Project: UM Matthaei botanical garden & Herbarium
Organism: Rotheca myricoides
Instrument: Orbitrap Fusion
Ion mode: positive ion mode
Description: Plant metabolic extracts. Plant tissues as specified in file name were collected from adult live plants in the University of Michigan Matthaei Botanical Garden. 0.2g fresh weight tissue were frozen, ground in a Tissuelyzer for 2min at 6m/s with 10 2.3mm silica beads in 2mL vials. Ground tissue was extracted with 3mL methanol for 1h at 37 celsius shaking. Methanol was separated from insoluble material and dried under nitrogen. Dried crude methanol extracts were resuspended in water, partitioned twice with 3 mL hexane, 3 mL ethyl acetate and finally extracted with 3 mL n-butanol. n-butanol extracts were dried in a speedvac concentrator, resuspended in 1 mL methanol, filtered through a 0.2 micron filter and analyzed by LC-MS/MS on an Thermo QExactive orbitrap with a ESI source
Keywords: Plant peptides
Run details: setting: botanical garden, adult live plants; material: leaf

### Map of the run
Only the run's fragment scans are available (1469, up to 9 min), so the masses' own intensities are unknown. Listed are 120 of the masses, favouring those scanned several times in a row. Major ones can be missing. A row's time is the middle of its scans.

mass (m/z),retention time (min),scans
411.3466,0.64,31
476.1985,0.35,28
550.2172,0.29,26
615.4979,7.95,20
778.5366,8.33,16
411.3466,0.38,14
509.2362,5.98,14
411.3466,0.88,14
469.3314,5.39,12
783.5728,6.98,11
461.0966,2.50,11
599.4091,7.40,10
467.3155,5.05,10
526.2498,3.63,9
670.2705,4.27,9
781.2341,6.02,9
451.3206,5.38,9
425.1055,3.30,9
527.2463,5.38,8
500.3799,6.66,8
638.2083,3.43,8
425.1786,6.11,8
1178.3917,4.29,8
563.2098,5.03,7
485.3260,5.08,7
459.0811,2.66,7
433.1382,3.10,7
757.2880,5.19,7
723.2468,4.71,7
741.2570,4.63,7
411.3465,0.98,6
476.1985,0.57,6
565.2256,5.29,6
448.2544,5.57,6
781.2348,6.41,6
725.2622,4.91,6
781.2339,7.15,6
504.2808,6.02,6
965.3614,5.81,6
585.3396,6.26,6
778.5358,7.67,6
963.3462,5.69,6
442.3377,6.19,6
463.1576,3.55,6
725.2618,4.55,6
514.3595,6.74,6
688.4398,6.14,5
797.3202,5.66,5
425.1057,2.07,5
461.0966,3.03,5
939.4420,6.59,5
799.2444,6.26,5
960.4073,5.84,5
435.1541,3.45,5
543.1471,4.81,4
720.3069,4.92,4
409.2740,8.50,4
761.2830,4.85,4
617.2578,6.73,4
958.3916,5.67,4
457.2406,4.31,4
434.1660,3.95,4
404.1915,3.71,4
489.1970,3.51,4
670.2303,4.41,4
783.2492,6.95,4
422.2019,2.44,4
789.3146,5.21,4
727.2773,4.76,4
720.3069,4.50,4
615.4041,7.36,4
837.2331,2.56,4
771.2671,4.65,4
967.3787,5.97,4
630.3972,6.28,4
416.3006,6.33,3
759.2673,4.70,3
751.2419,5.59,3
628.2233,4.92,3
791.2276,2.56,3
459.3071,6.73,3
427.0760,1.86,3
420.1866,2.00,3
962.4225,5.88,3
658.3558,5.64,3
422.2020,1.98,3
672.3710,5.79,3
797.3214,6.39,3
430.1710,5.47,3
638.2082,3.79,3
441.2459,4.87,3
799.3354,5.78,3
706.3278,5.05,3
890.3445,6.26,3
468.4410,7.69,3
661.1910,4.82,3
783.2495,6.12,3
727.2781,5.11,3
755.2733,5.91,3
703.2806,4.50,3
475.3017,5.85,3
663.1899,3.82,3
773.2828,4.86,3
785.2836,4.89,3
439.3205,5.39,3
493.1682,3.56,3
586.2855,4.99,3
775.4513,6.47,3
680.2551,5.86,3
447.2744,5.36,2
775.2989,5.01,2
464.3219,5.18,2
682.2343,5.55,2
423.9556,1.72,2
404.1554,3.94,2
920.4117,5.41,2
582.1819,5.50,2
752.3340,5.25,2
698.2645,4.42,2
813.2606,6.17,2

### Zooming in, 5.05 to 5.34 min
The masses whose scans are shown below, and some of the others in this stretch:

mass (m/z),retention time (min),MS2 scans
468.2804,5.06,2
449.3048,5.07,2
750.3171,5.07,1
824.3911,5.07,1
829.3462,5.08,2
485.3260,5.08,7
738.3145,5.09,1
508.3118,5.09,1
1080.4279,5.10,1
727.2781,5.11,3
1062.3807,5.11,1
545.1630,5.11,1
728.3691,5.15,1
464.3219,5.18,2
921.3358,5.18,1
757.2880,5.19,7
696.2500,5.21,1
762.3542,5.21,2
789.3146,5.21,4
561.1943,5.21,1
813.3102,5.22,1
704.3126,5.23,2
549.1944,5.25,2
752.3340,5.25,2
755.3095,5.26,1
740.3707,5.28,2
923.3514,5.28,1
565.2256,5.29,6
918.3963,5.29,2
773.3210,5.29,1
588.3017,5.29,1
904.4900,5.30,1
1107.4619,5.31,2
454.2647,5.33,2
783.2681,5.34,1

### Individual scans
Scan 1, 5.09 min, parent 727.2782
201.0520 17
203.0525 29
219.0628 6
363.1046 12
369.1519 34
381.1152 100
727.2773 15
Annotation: Ion C32H48NaO17+, likely [M+Na]+ of C32H48O17; structure open.
Assigned peaks:
  727.2773 C32H48NaO17+ precursor
  381.1152 C16H22NaO9+
  369.1519 C16H26NaO8+
  363.1046 C16H20NaO8+
  219.0628 C10H12NaO4+
  203.0525 C6H12NaO6+
  201.0520 C10H10NaO3+

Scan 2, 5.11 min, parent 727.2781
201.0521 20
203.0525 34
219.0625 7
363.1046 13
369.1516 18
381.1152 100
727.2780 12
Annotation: Ion C32H48NaO17+, likely [M+Na]+ of C32H48O17; structure open. Class: Prenol lipids.
Assigned peaks:
  727.2780 C32H48NaO17+ precursor
  381.1152 C16H22NaO9+
  369.1516 C16H26NaO8+
  363.1046 C16H20NaO8+
  219.0625 C10H12NaO4+
  203.0525 C6H12NaO6+
  201.0521 C10H10NaO3+

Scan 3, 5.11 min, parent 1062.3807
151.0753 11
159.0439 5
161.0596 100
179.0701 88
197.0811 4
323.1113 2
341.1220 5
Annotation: Ion C50H64NO24+, likely [2M+NH4]+ of C25H30O12; structure open. This ion alone may not settle the call.
Assigned peaks:
  341.1220 C16H21O8+
  197.0811 C10H13O4+
  179.0701 C10H11O3+
  161.0596 C10H9O2+
  159.0439 C10H7O2+
  151.0753 C9H11O2+

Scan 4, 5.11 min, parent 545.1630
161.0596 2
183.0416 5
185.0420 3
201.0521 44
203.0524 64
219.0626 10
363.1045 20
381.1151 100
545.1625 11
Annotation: Ion C25H30NaO12+, likely [M+Na]+ of C25H30O12; structure open. Class: Prenol lipids.
Assigned peaks:
  545.1625 C25H30NaO12+ precursor
  381.1151 C16H22NaO9+
  363.1045 C16H20NaO8+
  219.0626 C10H12NaO4+
  203.0524 C6H12NaO6+
  201.0521 C10H10NaO3+
  183.0416 C10H8NaO2+

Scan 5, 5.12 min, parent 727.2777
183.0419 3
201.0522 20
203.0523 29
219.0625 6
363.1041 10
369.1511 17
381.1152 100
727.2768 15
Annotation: Ion C32H48NaO17+, likely [M+Na]+ of C32H48O17; structure open.
Assigned peaks:
  727.2768 C32H48NaO17+ precursor
  381.1152 C16H22NaO9+
  369.1511 C16H26NaO8+
  363.1041 C16H20NaO8+
  219.0625 C10H12NaO4+
  203.0523 C6H12NaO6+
  201.0522 C10H10NaO3+

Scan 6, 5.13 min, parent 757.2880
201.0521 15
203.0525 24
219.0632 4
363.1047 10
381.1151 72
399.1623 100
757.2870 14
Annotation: Ranked ion formulas (unconfirmed): C33H50NaO18+, score 0.70. If right, neutral C33H50O18, [M+Na]+. If C33H50NaO18+: assigned ions: 399.1623 C17H28NaO9+, 381.1151 C16H22NaO9+, 363.1047 C16H20NaO8+, 219.0632 C10H12NaO4+, 203.0525 C6H12NaO6+, 201.0521 C10H10NaO3+. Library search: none.

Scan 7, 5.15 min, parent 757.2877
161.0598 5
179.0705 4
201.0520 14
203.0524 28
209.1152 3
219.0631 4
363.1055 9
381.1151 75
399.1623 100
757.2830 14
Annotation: Ranked ion formulas (unconfirmed): C33H50NaO18+, score 0.36. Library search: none.

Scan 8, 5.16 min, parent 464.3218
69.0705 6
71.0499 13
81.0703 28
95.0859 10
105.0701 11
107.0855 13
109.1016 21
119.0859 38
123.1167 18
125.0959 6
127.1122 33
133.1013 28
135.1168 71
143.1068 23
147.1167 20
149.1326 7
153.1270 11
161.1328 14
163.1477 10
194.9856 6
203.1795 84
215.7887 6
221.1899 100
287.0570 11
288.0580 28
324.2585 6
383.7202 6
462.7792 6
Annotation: Ion C23H46NO8+, likely [M+NH4]+ of C23H42O8; structure open.
Assigned peaks:
  221.1899 C15H25O+
  203.1795 C15H23+
  163.1477 C12H19+
  161.1328 C12H17+
  153.1270 C10H17O+
  149.1326 C11H17+
  147.1167 C11H15+
  143.1068 C8H15O2+
  135.1168 C10H15+
  133.1013 C10H13+
  127.1122 C8H15O+
  125.0959 C8H13O+
  123.1167 C9H15+
  119.0859 C9H11+
  109.1016 C8H13+
  107.0855 C8H11+
  105.0701 C8H9+
  95.0859 C7H11+
  81.0703 C6H9+
  71.0499 C4H7O+
  69.0705 C5H9+

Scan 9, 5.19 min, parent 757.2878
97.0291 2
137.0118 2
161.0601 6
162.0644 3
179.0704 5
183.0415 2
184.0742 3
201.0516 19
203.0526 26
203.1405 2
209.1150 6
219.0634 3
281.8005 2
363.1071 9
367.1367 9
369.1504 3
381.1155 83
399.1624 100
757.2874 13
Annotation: Best ion formula, uncertain: C35H49O18+. This scan alone may not settle the call.

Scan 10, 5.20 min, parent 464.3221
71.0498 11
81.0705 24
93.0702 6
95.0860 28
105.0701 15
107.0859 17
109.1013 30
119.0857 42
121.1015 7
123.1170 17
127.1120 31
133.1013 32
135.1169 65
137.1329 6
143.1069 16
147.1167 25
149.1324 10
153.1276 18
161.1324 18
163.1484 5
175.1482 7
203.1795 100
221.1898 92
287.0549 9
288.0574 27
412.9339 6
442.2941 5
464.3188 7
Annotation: Ion C23H46NO8+, likely [M+NH4]+ of C23H42O8; structure open.
Assigned peaks:
  464.3188 C23H46NO8+ precursor
  221.1898 C15H25O+
  203.1795 C15H23+
  175.1482 C13H19+
  163.1484 C12H19+
  161.1324 C12H17+
  153.1276 C10H17O+
  149.1324 C11H17+
  147.1167 C11H15+
  143.1069 C8H15O2+
  137.1329 C10H17+
  135.1169 C10H15+
  133.1013 C10H13+
  127.1120 C8H15O+
  123.1170 C9H15+
  121.1015 C9H13+
  119.0857 C9H11+
  109.1013 C8H13+
  107.0859 C8H11+
  105.0701 C8H9+
  95.0860 C7H11+
  93.0702 C7H9+
  81.0705 C6H9+
  71.0498 C4H7O+

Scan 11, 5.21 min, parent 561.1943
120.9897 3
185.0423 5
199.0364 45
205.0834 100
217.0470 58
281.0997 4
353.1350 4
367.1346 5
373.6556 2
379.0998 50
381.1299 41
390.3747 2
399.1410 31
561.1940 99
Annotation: Ion C26H34NaO12+, likely [M+Na]+ of C26H34O12; structure open. Class: Prenol lipids.
Chance of each structure for C26H34O12 [M+Na]+:
  C=CC1C(OC2OC(CO)C(O)C(O)C2O)OC=C2C(=O)OC(OC(=O)C(C)=CCCC(C)=CC=O)CC21 (in silico) (0.05)
  C=CC1C(OC2OC(CO)C(O)C(O)C2O)OC=C(C(=O)OC2CC3C(=C)C(=O)OCC3C2C)C1CC=O (in silico) (0.04)
  CC(=CC=O)CCC=C(C)C(=O)OCC1=CCC2(O)C(C=O)=COC(OC3OC(CO)C(O)C(O)C3O)C12 (in silico) (0.03)
  other (0.88)
Assigned peaks:
  561.1940 C26H34NaO12+ precursor
  399.1410 C20H24NaO7+
  381.1299 C20H22NaO6+
  379.0998 C16H20NaO9+
  217.0470 C10H10NaO4+
  205.0834 C10H14NaO3+
  199.0364 C10H8NaO3+
  185.0423 C6H10NaO5+

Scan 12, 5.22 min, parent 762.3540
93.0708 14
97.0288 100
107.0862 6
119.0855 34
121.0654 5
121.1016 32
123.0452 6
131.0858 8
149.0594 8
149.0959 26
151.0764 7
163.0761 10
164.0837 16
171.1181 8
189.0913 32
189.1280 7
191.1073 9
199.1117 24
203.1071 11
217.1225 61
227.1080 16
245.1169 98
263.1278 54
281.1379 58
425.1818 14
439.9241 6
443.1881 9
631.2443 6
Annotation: Ion C35H56NO17+, likely [M+NH4]+ of C35H52O17; structure open.
Assigned peaks:
  425.1818 C21H29O9+
  281.1379 C15H21O5+
  263.1278 C15H19O4+
  245.1169 C15H17O3+
  227.1080 C15H15O2+
  217.1225 C14H17O2+
  203.1071 C13H15O2+
  199.1117 C14H15O+
  191.1073 C12H15O2+
  189.1280 C13H17O+
  189.0913 C12H13O2+
  164.0837 C10H12O2+•
  163.0761 C10H11O2+
  151.0764 C9H11O2+
  149.0959 C10H13O+
  149.0594 C9H9O2+
  131.0858 C10H11+
  121.1016 C9H13+
  121.0654 C8H9O+
  119.0855 C9H11+
  107.0862 C8H11+
  97.0288 C5H5O2+
  93.0708 C7H9+

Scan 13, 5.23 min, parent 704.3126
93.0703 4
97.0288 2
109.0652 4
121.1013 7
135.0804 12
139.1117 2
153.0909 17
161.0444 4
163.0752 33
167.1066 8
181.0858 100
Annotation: Ion C32H50NO16+, likely [M+NH4]+ of C32H46O16; structure open.
Assigned peaks:
  181.0858 C10H13O3+
  167.1066 C10H15O2+
  163.0752 C10H11O2+
  161.0444 C6H9O5+
  153.0909 C9H13O2+
  135.0804 C9H11O+
  121.1013 C9H13+
  93.0703 C7H9+

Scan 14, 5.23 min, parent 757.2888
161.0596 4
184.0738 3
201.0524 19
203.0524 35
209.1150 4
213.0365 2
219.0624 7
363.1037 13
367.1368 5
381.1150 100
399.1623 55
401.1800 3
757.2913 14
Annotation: Best ion formula, uncertain: C35H49O18+. This scan alone may not settle the call.

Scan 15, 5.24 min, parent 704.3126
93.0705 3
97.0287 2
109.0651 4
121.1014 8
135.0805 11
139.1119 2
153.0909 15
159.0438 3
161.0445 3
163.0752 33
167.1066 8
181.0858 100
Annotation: Ion C32H50NO16+, likely [M+NH4]+ of C32H46O16; structure open.
Assigned peaks:
  181.0858 C10H13O3+
  167.1066 C10H15O2+
  163.0752 C10H11O2+
  153.0909 C9H13O2+
  135.0805 C9H11O+
  121.1014 C9H13+

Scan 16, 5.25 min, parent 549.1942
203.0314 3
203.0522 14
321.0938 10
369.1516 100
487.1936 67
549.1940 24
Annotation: Ion C25H34NaO12+, likely [M+Na]+ of C25H34O12; structure open.
Assigned peaks:
  549.1940 C25H34NaO12+ precursor
  487.1936 C24H32NaO9+ (loss of CH2O3)
  369.1516 C16H26NaO8+
  321.0938 C14H18NaO7+
  203.0522 C6H12NaO6+

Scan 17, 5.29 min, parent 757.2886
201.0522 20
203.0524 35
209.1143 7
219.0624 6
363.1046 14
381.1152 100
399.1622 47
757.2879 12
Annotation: Composition C35H49O18+; not identified further. This scan alone may not settle the call.

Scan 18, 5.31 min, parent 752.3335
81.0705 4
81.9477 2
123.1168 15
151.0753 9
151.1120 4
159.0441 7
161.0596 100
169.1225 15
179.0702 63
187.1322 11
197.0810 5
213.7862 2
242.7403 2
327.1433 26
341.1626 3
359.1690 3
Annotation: Ion C33H54NO18+, likely [M+NH4]+ of C33H50O18; structure open. Class: Prenol lipids.
Assigned peaks:
  327.1433 C16H23O7+
  197.0810 C10H13O4+
  187.1322 C10H19O3+
  179.0702 C10H11O3+
  169.1225 C10H17O2+
  161.0596 C10H9O2+
  159.0441 C10H7O2+
  151.1120 C10H15O+
  151.0753 C9H11O2+
  123.1168 C9H15+

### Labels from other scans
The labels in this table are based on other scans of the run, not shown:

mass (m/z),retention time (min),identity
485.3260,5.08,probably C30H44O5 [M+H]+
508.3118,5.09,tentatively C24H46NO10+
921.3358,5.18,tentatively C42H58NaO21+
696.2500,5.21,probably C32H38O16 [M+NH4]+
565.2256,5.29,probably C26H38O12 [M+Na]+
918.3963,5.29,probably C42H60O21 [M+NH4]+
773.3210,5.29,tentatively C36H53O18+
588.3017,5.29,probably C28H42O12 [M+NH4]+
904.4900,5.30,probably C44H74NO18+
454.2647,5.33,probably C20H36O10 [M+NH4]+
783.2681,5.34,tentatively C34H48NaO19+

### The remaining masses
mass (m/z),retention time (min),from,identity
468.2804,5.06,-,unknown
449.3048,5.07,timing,probably [M+H-2H2O]+ of the molecule that gives 485.3260 (C30H44O5)
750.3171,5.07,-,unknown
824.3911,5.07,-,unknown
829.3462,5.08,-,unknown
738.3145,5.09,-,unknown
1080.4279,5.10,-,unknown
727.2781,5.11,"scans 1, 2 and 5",probably C32H48O17 [M+Na]+
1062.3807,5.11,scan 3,probably C25H30O12 [2M+NH4]+
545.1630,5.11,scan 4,probably C25H30O12 [M+Na]+
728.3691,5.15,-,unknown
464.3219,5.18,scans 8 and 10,probably C23H42O8 [M+NH4]+
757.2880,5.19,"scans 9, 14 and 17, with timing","tentatively C35H49O18+, though it may just be [M+Na]+ of the molecule that gives 752.3340 (C33H50O18)"
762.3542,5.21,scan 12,probably C35H52O17 [M+NH4]+
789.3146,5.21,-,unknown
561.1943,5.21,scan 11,probably C26H34O12 [M+Na]+
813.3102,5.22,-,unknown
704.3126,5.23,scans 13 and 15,probably C32H46O16 [M+NH4]+
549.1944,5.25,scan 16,probably C25H34O12 [M+Na]+
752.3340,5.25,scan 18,probably C33H50O18 [M+NH4]+
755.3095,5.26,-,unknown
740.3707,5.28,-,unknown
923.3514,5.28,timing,probably [M+Na]+ of the molecule that gives 918.3963 (C42H60O21)
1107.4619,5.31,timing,probably [2M+Na]+ of the molecule that gives 565.2256 (C26H38O12)

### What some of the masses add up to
- At 5.08 min, 2 masses probably come from one molecule, C30H44O5: 485.3260 [M+H]+ and 449.3048 [M+H-2H2O]+.
- At 5.29 min, 2 masses probably come from one molecule, C26H38O12: 565.2256 [M+Na]+ and 1107.4619 [2M+Na]+.
- At 5.29 min, 2 masses probably come from one molecule, C42H60O21: 918.3963 [M+NH4]+ and 923.3514 [M+Na]+.